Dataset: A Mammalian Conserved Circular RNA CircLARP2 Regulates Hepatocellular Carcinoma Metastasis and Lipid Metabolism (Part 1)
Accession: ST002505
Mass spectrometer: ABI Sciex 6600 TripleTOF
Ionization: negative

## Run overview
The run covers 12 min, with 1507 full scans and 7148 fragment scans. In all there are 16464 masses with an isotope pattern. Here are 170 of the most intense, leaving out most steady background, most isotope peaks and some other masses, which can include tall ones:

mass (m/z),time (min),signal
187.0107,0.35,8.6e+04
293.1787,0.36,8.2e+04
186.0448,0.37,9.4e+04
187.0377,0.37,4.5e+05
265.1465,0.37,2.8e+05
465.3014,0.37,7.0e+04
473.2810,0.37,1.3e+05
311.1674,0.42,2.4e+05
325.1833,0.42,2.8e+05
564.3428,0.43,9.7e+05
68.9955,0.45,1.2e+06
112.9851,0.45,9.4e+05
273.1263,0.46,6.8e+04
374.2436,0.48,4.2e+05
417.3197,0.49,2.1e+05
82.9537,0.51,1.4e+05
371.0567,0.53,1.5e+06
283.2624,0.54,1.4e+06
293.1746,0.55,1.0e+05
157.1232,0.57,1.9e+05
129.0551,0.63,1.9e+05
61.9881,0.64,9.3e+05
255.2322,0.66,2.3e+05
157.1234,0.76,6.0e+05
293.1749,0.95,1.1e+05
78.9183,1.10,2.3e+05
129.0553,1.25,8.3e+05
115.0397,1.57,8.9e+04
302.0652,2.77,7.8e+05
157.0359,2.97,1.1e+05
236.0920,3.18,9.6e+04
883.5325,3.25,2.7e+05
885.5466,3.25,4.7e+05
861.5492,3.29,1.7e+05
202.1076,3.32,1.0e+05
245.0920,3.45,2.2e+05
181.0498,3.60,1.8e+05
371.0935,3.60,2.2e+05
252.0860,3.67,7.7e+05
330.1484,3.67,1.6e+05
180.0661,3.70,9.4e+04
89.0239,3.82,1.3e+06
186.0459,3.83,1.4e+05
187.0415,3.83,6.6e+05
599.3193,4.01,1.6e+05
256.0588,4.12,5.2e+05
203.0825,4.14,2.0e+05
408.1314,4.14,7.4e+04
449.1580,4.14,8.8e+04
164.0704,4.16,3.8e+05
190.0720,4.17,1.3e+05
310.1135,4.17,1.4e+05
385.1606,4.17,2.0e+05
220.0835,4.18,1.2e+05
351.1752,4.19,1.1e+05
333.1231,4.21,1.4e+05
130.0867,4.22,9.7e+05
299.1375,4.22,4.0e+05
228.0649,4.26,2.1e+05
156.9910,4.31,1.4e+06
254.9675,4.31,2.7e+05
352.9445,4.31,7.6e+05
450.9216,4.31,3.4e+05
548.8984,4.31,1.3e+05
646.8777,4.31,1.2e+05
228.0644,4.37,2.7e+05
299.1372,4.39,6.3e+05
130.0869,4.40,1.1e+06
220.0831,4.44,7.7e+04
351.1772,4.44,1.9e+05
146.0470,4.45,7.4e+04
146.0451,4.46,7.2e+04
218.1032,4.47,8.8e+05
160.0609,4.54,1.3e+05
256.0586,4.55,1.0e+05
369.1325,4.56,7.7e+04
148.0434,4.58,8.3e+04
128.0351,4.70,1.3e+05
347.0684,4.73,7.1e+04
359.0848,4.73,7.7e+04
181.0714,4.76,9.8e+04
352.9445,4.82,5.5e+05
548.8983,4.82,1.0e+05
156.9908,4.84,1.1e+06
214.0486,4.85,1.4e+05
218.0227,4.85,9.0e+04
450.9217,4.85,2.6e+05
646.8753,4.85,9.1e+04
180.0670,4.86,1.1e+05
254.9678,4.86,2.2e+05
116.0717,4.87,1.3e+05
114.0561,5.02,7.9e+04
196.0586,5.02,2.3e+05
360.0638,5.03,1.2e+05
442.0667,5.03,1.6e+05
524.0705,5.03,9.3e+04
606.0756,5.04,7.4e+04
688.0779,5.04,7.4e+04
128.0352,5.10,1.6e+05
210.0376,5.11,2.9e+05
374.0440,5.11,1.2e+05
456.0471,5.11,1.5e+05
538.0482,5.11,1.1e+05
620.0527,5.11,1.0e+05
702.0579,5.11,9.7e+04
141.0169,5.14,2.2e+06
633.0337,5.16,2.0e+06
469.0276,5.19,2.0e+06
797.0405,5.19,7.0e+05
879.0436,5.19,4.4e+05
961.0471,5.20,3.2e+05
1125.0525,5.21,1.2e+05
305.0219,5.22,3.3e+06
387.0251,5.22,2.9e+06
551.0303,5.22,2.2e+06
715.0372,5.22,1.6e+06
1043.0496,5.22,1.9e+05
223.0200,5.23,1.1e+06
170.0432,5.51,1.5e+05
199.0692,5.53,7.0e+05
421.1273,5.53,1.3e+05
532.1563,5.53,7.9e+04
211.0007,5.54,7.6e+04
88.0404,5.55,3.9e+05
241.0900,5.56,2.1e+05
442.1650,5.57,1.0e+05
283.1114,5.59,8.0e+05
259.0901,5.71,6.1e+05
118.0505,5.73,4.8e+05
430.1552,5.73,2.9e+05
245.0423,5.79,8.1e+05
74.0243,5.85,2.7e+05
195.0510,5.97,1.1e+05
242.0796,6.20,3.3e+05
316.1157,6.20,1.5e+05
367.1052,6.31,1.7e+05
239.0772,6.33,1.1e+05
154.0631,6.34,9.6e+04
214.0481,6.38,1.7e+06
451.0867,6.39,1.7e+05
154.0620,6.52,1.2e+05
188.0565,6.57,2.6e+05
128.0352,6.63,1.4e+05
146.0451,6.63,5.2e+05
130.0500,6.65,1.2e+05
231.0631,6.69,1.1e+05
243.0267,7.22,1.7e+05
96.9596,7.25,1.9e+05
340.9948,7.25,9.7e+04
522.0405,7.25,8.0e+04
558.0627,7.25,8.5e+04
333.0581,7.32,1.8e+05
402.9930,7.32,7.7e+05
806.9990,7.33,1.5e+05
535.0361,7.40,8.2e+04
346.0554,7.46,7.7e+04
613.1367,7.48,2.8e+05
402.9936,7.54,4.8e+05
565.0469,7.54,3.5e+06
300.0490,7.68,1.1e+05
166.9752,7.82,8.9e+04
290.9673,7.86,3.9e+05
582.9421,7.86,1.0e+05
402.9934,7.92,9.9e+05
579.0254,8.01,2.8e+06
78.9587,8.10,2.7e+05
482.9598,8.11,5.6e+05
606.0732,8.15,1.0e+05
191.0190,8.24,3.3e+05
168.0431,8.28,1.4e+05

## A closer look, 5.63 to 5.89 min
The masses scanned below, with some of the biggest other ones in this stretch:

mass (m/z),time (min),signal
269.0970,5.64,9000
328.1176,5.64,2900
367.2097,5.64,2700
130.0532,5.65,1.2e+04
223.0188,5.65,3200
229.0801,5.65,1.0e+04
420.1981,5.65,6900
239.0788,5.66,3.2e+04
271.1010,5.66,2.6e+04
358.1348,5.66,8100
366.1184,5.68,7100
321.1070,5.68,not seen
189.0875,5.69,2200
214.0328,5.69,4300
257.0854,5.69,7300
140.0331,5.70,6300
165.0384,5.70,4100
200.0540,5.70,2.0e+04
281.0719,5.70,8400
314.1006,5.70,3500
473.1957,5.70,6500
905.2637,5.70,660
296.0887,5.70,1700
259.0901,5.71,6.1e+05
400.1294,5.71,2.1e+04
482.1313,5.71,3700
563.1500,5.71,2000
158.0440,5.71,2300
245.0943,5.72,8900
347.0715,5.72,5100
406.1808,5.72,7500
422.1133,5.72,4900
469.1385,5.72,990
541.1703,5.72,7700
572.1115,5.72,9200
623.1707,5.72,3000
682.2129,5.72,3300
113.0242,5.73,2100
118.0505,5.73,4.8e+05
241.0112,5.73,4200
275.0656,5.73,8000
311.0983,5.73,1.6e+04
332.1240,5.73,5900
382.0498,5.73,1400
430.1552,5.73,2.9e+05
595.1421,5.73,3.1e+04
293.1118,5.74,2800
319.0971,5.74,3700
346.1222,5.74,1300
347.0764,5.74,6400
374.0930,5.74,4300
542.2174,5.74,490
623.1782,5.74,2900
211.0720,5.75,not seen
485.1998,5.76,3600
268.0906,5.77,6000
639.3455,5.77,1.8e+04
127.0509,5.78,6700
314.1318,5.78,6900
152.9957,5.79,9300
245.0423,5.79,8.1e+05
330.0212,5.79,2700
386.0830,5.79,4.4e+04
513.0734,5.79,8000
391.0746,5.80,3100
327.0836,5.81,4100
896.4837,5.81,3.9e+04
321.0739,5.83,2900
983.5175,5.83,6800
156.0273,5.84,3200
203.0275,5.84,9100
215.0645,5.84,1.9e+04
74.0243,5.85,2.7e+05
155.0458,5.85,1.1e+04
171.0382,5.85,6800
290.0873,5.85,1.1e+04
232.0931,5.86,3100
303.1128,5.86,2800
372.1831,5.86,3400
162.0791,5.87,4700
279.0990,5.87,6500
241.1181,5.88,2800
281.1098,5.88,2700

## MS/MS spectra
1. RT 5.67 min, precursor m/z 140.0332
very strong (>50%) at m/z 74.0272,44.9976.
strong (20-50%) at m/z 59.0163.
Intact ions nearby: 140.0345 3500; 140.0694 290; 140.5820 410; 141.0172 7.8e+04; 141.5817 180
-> Composition C4H7NNaO3-; not identified further. This ion alone may not settle the call. Much of the strong signal is not assigned to this ion.

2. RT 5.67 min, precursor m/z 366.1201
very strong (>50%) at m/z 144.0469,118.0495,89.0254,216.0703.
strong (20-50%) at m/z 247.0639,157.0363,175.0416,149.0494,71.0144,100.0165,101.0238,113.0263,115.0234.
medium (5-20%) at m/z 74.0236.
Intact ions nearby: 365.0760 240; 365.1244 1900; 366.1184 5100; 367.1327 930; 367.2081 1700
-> Fragments with one fitting formula: 118.0495 C4H8NO3-, 74.0236 C2H4NO2-, 71.0144 C3H3O2-. Possible markers: 74.0236 (glycinate).

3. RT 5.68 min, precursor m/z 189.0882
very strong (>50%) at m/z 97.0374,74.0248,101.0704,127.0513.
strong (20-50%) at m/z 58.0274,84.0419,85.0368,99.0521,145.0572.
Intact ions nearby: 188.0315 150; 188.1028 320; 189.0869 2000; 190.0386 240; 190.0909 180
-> Likely formula C7H14N2O4 ([M-H]-, ion C7H13N2O4-).

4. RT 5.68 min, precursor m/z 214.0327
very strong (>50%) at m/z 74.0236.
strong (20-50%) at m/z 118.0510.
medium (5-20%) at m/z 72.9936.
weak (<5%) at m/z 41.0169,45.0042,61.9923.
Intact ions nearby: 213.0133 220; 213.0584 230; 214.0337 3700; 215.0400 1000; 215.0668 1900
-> Fragments with one fitting formula: 74.0236 C2H4NO2-, 72.9936 C2HO3-. Possible markers: 74.0236 (glycinate). Candidate ion formulas, none certain: C6H7F3NO4-, score 0.15.

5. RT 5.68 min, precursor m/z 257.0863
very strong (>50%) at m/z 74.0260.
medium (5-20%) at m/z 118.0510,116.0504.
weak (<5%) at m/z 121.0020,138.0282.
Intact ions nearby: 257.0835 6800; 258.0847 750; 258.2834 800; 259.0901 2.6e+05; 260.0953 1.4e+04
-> Tentative composition C8H17O9-. This ion alone may not settle the call. Much of the strong signal is not assigned to this ion.

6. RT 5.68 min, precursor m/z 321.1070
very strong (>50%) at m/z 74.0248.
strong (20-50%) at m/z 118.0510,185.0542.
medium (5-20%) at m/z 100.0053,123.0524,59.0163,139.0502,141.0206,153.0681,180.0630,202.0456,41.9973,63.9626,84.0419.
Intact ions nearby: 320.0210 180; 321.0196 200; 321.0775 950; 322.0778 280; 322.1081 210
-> Fragments with one fitting formula: 100.0053 C3H2NO3-, 74.0248 C2H4NO2-. Possible markers: 74.0248 (glycinate).

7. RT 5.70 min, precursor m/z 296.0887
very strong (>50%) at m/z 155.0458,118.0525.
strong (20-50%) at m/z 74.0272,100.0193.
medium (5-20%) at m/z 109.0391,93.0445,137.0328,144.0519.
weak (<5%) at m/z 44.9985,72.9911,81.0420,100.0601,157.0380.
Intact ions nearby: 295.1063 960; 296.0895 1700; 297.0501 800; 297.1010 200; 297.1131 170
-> Composition C12H14N3O6-; not identified further. This ion alone may not settle the call.
Annotated peaks:
- 155.0458 C6H7N2O3- loss of C6H7NO3
- 118.0525 C4H8NO3- loss of C8H6N2O3
- 109.0391 C5H5N2O- loss of C7H9NO5
- 93.0445 C5H5N2-
- 44.9985 CHO2-

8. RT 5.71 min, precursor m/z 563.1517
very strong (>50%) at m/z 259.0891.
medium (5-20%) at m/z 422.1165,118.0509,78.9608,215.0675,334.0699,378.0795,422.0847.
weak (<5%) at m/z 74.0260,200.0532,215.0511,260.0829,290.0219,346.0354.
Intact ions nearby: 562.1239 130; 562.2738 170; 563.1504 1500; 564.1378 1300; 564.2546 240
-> Candidate ion formulas, none certain: C18H32N2O16P-, score 0.10.

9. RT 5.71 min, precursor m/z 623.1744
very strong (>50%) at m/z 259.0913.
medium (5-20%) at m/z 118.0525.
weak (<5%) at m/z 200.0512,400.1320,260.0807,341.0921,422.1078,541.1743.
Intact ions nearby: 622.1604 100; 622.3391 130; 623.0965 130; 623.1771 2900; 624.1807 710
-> Candidate ion formulas, none certain: C24H35N2O15S-, score 0.17.

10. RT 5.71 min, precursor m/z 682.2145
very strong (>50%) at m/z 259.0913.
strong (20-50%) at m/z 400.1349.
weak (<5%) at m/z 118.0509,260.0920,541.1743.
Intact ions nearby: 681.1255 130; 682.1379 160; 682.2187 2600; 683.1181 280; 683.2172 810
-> Candidate ion formulas, none certain: C34H36NO14-, score 0.23.

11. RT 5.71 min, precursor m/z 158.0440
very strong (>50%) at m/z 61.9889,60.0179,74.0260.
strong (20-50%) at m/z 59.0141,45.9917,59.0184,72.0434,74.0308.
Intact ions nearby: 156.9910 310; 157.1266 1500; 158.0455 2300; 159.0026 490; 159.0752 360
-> Precursor loses C3H2O3 to 72.0434. Fragments with one fitting formula: 74.0260 C2H4NO2-, 59.0141 C2H3O2-. Possible markers: 74.0260 (glycinate).

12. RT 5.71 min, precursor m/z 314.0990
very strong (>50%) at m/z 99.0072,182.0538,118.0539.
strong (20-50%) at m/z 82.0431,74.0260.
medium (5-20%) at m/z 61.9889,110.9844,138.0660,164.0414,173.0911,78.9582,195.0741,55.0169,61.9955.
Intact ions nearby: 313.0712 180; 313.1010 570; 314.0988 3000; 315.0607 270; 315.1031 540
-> Composition C12H16N3O7-; not identified further.
Annotated peaks:
- 173.0911 C7H13N2O3- loss of C5H3NO4
- 138.0660 C6H8N3O- loss of C6H8O6
- 74.0260 C2H4NO2-

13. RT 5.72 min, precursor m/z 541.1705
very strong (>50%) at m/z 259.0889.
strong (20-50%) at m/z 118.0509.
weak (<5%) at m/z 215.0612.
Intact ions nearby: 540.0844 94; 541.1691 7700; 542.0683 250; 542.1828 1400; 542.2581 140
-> Candidate ion formulas, none certain: C23H29N2O13-, score 0.11.

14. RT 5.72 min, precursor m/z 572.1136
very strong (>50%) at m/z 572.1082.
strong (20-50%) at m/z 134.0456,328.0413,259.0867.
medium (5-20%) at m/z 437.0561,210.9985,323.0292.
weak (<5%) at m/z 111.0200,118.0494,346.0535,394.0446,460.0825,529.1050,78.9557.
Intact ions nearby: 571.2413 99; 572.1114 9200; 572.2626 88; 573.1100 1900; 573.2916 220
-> [M-H]- of C19H24N7O12P; a weak lead is Nc1ncnc2c1ncn2C1OC(CO)C(OP(=O)(O)OCC2OC(n3ccc(=O)[nH]c3=O)C(O)C2O)C1O or something close to it.
Annotated peaks:
- 572.1082 precursor
- 529.1050 C18H22N6O11P- loss of HNCO
Structure candidates for C19H24N7O12P [M-H]-, most likely first:
- 0.21 Nc1ncnc2c1ncn2C1OC(CO)C(OP(=O)(O)OCC2OC(n3ccc(=O)[nH]c3=O)C(O)C2O)C1O
- 0.12 Uridylyladenosine, Nc1ncnc2c1ncn2C1OC(COP(=O)(O)OC2C(CO)OC(n3ccc(=O)[nH]c3=O)C2O)C(O)C1O
- 0.06 Nc1ncnc2c1ncn2C1OC(COP(=O)(O)OC2C(O)C(CO)OC2n2ccc(O)nc2=O)C(O)C1O
- 0.61 something else

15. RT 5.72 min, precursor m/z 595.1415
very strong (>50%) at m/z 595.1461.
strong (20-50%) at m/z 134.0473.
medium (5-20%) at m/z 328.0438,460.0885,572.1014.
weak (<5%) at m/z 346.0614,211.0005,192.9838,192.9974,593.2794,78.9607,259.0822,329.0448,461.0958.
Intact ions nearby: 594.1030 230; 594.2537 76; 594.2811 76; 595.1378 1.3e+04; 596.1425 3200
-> Composition C20H24N10O10P-; not identified further.

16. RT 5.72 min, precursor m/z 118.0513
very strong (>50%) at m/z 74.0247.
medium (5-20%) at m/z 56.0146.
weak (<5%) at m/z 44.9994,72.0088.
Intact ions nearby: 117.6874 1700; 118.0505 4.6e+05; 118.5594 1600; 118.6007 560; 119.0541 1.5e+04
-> Likely threonine, CC(O)C(N)C(=O)O (C4H9NO3, [M-H]-).
Annotated peaks:
- 74.0247 C2H4NO2- glycinate
- 56.0146 C2H2NO- loss of C2H6O2
- 44.9994 CHO2- loss of C3H7NO
Structure candidates for C4H9NO3 [M-H]-, most likely first:
- 0.73 threonine, CC(O)C(N)C(=O)O
- 0.05 1-amino-1,3-dihydroxybutan-2-one, CC(O)C(=O)C(N)O
- 0.03 CC(O)C(O)C=NO (in silico)
- 0.19 something else

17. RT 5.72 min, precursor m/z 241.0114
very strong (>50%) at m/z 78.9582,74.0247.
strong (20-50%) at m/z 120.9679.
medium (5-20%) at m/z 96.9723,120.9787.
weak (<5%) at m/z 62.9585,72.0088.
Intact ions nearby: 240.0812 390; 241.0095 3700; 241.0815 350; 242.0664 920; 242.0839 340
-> Likely formula C6H11O8P ([M-H]-, ion C6H10O8P-).
Annotated peaks:
- 120.9679 C2H2O4P- loss of C4H8O4
- 78.9582 O3P- loss of C6H10O5
Structure candidates for C6H11O8P [M-H]-, most likely first:
- 0.16 O=P1(O)OC2OC(C(O)CO)C(O)C2O1
- 0.10 Inositol cyclic phosphate, O=P1(O)OC2C(O)C(O)C(O)C(O)C2O1
- 0.06 O=P1(O)OC2OC(CO)C(O)C(O)C2O1
- 0.68 something else

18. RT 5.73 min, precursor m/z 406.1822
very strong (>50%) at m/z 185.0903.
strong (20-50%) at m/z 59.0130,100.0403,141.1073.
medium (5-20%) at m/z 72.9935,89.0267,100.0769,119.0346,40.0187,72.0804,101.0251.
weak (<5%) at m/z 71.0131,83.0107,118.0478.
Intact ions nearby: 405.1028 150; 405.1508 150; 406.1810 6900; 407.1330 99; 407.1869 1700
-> Likely formula C16H29N3O9 ([M-H]-, ion C16H28N3O9-). Much of the strong signal is not assigned to this ion.

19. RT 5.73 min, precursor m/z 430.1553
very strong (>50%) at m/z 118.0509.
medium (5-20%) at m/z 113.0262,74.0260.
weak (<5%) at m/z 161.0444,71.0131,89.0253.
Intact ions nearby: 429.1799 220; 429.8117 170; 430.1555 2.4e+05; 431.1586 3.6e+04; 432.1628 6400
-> Tentative composition C15H28NO13-.
Annotated peaks:
- 161.0444 C6H9O5-
- 118.0509 C4H8NO3-
- 74.0260 C2H4NO2-

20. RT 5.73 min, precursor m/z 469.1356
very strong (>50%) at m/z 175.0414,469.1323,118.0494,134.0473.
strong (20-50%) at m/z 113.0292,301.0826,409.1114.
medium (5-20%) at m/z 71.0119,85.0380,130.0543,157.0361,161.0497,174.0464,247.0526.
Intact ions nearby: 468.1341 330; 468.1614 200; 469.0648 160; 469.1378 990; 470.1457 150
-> Tentative composition C21H25O12-. This ion alone may not settle the call.

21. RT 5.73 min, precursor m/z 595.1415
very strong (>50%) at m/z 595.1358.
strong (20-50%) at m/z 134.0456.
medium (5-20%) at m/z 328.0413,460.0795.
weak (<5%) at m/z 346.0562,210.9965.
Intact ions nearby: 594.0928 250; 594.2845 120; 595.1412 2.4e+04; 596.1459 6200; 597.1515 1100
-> Likely formula C20H25N10O10P ([M-H]-, ion C20H24N10O10P-).
Structure candidates for C20H25N10O10P [M-H]-, most likely first:
- 0.43 Nc1ncnc2c1ncn2C1OC(COP(=O)(O)OC2C(CO)OC(n3cnc4c(N)ncnc43)C2O)C(O)C1O
- 0.10 Nc1ncnc2c1ncn2C1OC(COP(=O)(O)OC2C(O)C(CO)OC2n2cnc3c(N)ncnc32)C(O)C1O
- 0.09 COC1OC(n2cnc3c(N)ncnc32)C(O)C1OP(=O)(O)OCC1OC(n2cnc3c(N)ncnc32)C(O)C1O
- 0.06 Nc1ncnc2c1ncn2C1OC(CO)C(OP(=O)(O)OC2C(CO)OC(n3cnc4c(N)ncnc43)C2O)C1O
- 0.04 Nc1ncnc2c1ncn2C1OC(COP(=O)(O)OCC2OC(n3cnc4c(N)ncnc43)C(O)C2O)C(O)C1O
- 0.28 something else

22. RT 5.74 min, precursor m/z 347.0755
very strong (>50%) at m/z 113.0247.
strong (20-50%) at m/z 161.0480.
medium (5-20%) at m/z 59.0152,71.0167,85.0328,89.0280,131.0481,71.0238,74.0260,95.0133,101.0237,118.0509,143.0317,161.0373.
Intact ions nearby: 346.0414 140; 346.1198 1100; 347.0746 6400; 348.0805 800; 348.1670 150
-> Likely formula C11H20O10 ([M+Cl]-, ion C11H20ClO10-). This ion alone may not settle the call.
Annotated peaks:
- 161.0373 C7H10ClO2- loss of C4H10O8
- 113.0247 C5H5O3-
- 101.0237 C4H5O3-
- 95.0133 C5H3O2-
- 59.0152 C2H3O2-

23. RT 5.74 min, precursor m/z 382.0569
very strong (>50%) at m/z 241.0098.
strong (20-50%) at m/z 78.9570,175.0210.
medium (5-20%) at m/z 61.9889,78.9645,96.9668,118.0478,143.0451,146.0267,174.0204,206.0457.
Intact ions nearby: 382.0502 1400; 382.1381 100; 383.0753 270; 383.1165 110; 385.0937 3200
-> Candidate ion formulas, none certain: C20H16NO3S2-, score 0.33.

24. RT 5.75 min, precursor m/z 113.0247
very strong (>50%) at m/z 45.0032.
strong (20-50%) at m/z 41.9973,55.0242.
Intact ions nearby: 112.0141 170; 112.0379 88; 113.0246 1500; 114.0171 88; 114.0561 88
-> Tentative composition C5H5O3-. Much of the strong signal is not assigned to this ion.

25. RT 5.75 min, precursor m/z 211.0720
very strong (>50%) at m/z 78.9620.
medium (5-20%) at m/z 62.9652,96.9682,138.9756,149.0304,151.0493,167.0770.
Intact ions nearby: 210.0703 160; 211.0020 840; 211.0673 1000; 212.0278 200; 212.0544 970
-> Tentative composition C7H12N2NaO4-. This ion alone may not settle the call. Much of the strong signal is not assigned to this ion.

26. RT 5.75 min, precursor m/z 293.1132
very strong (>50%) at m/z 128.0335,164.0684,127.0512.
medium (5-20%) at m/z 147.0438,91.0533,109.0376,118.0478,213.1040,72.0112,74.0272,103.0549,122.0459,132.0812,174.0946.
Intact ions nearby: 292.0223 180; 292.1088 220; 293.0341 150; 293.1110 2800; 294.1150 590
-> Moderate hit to Glutamylphenylalanine, NC(CCC(=O)NC(Cc1ccccc1)C(=O)O)C(=O)O; C14H18N2O5 as [M-H]-. The formula is firmer than the structure.
Annotated peaks:
- 213.1040 C13H13N2O- loss of CH4O4
- 147.0438 C9H7O2- loss of C5H10N2O3
- 128.0335 C5H6NO3- loss of C9H11NO2
- 127.0512 C5H7N2O2- loss of C9H10O3
- 122.0459 C3H8NO4- loss of C11H9NO
- 103.0549 C8H7- loss of C6H10N2O5

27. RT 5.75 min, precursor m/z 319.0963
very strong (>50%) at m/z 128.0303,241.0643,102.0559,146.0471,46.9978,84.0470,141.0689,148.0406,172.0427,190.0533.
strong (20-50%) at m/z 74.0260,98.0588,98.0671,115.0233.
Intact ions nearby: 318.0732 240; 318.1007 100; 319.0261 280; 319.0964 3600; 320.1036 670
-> Precursor loses C5H7NO3 to 190.0533. Fragments with one fitting formula: 102.0559 C4H8NO2-, 84.0470 C4H6NO-, 74.0260 C2H4NO2-. Possible markers: 74.0260 (glycinate). Candidate ion formulas, none certain: C12H19N2O6S-, score 0.14.

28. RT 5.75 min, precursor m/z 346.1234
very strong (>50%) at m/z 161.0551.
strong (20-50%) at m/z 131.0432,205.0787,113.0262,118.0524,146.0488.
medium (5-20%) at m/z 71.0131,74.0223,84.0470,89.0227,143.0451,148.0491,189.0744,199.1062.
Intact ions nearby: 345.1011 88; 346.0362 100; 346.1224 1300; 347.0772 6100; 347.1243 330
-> Precursor loses C8H13NO5 to 143.0451. Fragments with one fitting formula: 89.0227 C3H5O3-, 84.0470 C4H6NO-, 71.0131 C3H3O2-. Possible markers: 89.0227 (lactate).

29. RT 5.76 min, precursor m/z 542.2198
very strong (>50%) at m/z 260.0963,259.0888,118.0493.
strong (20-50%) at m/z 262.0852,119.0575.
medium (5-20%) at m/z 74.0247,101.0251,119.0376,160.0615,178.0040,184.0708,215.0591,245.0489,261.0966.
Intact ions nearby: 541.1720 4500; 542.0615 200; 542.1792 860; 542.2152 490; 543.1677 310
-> Fragments with one fitting formula: 118.0493 C4H8NO3-, 74.0247 C2H4NO2-. The spectrum may be mixed.

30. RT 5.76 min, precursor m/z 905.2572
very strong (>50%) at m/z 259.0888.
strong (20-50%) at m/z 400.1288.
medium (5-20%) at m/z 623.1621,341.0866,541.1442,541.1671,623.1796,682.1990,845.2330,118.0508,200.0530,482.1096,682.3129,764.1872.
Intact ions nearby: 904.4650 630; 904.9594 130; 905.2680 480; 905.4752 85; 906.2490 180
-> Precursor loses C2H4O2 to 845.2330. Fragments with one fitting formula: 118.0508 C4H8NO3-.

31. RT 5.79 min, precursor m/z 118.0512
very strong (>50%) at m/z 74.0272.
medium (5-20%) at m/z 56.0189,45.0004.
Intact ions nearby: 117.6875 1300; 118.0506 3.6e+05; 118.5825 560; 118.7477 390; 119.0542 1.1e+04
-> Composition C4H8NO3-; not identified further. This scan alone may not settle the call. Much of the strong signal is not assigned to this ion.

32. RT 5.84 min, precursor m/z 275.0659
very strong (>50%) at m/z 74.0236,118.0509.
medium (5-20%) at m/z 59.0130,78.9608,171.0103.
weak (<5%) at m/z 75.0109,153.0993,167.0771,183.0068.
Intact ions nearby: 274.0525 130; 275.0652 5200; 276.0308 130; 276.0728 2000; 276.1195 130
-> Fragments with one fitting formula: 74.0236 C2H4NO2-, 59.0130 C2H3O2-. Possible markers: 74.0236 (glycinate). Candidate ion formulas, none certain: C13H11N2O5-, score 0.42.

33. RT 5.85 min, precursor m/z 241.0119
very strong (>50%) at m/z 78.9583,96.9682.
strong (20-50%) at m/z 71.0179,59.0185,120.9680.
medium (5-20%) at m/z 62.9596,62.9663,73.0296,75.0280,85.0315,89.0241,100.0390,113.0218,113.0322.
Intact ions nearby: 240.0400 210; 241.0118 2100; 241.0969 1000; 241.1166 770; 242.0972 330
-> Precursor loses C6H10O5 to 78.9583. Fragments with one fitting formula: 89.0241 C3H5O3-, 73.0296 C3H5O2-.

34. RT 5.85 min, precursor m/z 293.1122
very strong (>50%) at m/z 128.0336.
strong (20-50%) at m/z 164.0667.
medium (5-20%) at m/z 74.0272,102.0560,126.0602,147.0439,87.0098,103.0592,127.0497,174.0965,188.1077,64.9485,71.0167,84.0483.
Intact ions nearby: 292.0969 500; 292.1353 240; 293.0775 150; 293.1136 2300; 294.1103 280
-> Tentatively Glutamylphenylalanine, NC(CCC(=O)NC(Cc1ccccc1)C(=O)O)C(=O)O (C14H18N2O5, [M-H]-).
Annotated peaks:
- 188.1077 C12H14NO- loss of C2H3NO4
- 147.0439 C9H7O2- loss of C5H10N2O3
- 128.0336 C5H6NO3- loss of C9H11NO2
- 127.0497 C5H7N2O2- loss of C9H10O3
- 102.0560 C4H8NO2- loss of C10H9NO3
- 87.0098 C3H3O3-
Structure candidates for C14H18N2O5 [M-H]-, most likely first:
- 0.58 Glutamylphenylalanine, NC(CCC(=O)NC(Cc1ccccc1)C(=O)O)C(=O)O
- 0.42 something else

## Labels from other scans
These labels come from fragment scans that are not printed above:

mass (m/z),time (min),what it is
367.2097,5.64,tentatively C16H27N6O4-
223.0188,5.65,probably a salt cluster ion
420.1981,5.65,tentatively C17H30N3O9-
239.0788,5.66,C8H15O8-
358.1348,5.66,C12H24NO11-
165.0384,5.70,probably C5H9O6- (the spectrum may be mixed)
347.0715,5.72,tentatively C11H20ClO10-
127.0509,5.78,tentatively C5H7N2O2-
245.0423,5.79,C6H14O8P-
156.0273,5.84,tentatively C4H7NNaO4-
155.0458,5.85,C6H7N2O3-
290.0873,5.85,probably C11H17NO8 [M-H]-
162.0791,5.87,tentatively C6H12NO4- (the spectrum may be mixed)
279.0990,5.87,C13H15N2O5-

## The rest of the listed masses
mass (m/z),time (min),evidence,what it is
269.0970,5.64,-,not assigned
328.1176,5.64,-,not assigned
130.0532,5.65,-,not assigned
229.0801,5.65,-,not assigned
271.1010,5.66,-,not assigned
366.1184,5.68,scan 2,not assigned
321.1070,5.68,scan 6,not assigned
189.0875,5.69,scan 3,probably C7H14N2O4 [M-H]-
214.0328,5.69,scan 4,not assigned
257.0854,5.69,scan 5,tentatively C8H17O9- (the spectrum may be mixed)
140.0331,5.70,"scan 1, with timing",probably [M+Na-2H]- of the molecule that gives 118.0505 (likely threonine)
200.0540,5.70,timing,probably [M-H+CH3COONa]- of the molecule that gives 118.0505 (likely threonine)
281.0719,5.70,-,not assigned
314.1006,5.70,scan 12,C12H16N3O7-
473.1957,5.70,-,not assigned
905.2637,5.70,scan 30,not assigned
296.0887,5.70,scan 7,probably C12H14N3O6-
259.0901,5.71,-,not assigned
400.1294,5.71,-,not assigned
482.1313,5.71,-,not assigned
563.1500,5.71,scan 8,not assigned
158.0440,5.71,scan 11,not assigned
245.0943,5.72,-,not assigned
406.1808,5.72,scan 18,probably C16H29N3O9 [M-H]- (the spectrum may be mixed)
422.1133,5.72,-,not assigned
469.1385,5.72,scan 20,tentatively C21H25O12-
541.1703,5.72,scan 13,not assigned
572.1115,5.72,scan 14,"tentatively Nc1ncnc2c1ncn2C1OC(CO)C(OP(=O)(O)OCC2OC(n3ccc(=O)[nH]c3=O)C(O)C2O)C1O or an isomer, C19H24N7O12P [M-H]-"
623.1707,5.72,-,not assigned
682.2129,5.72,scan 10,not assigned
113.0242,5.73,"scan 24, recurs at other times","tentatively C5H5O3- (the spectrum may be mixed) (perhaps background, or a peak's tail)"
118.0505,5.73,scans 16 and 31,"likely threonine, C4H9NO3 [M-H]-"
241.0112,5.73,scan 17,probably C6H11O8P [M-H]-
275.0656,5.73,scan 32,not assigned
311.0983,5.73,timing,probably [M-H]- of the molecule that gives 347.0764 (C11H20O10)
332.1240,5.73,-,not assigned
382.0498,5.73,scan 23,not assigned
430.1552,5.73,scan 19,tentatively C15H28NO13-
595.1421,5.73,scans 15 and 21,probably C20H25N10O10P [M-H]-
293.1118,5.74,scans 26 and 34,"tentatively Glutamylphenylalanine or an isomer, C14H18N2O5 [M-H]-"
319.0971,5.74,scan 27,not assigned
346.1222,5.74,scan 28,not assigned
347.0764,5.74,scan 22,probably C11H20O10 [M+Cl]-
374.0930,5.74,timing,probably [M+NO3]- of the molecule that gives 347.0764 (C11H20O10)
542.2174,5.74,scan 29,not assigned
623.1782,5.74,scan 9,not assigned
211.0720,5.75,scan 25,"tentatively C7H12N2NaO4- (the spectrum may be mixed) (not in the survey scan, so doubtful)"
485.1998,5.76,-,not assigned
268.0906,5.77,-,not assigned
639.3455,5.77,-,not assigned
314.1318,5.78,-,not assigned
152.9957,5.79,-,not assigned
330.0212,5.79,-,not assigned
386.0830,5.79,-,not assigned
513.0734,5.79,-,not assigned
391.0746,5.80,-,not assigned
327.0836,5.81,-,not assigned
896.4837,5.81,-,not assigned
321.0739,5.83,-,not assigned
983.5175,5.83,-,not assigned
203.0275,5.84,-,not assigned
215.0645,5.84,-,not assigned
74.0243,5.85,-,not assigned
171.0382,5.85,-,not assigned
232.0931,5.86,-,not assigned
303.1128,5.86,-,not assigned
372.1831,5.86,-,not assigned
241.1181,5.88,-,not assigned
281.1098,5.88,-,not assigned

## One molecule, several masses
- At 5.73 min, 3 masses probably come from one molecule, likely threonine (C4H9NO3): 118.0505 [M-H]-, 140.0331 [M+Na-2H]- and 200.0540 [M-H+CH3COONa]-.
- At 5.74 min, 3 masses probably come from one molecule, C11H20O10: 347.0764 [M+Cl]-, 311.0983 [M-H]- and 374.0930 [M+NO3]-.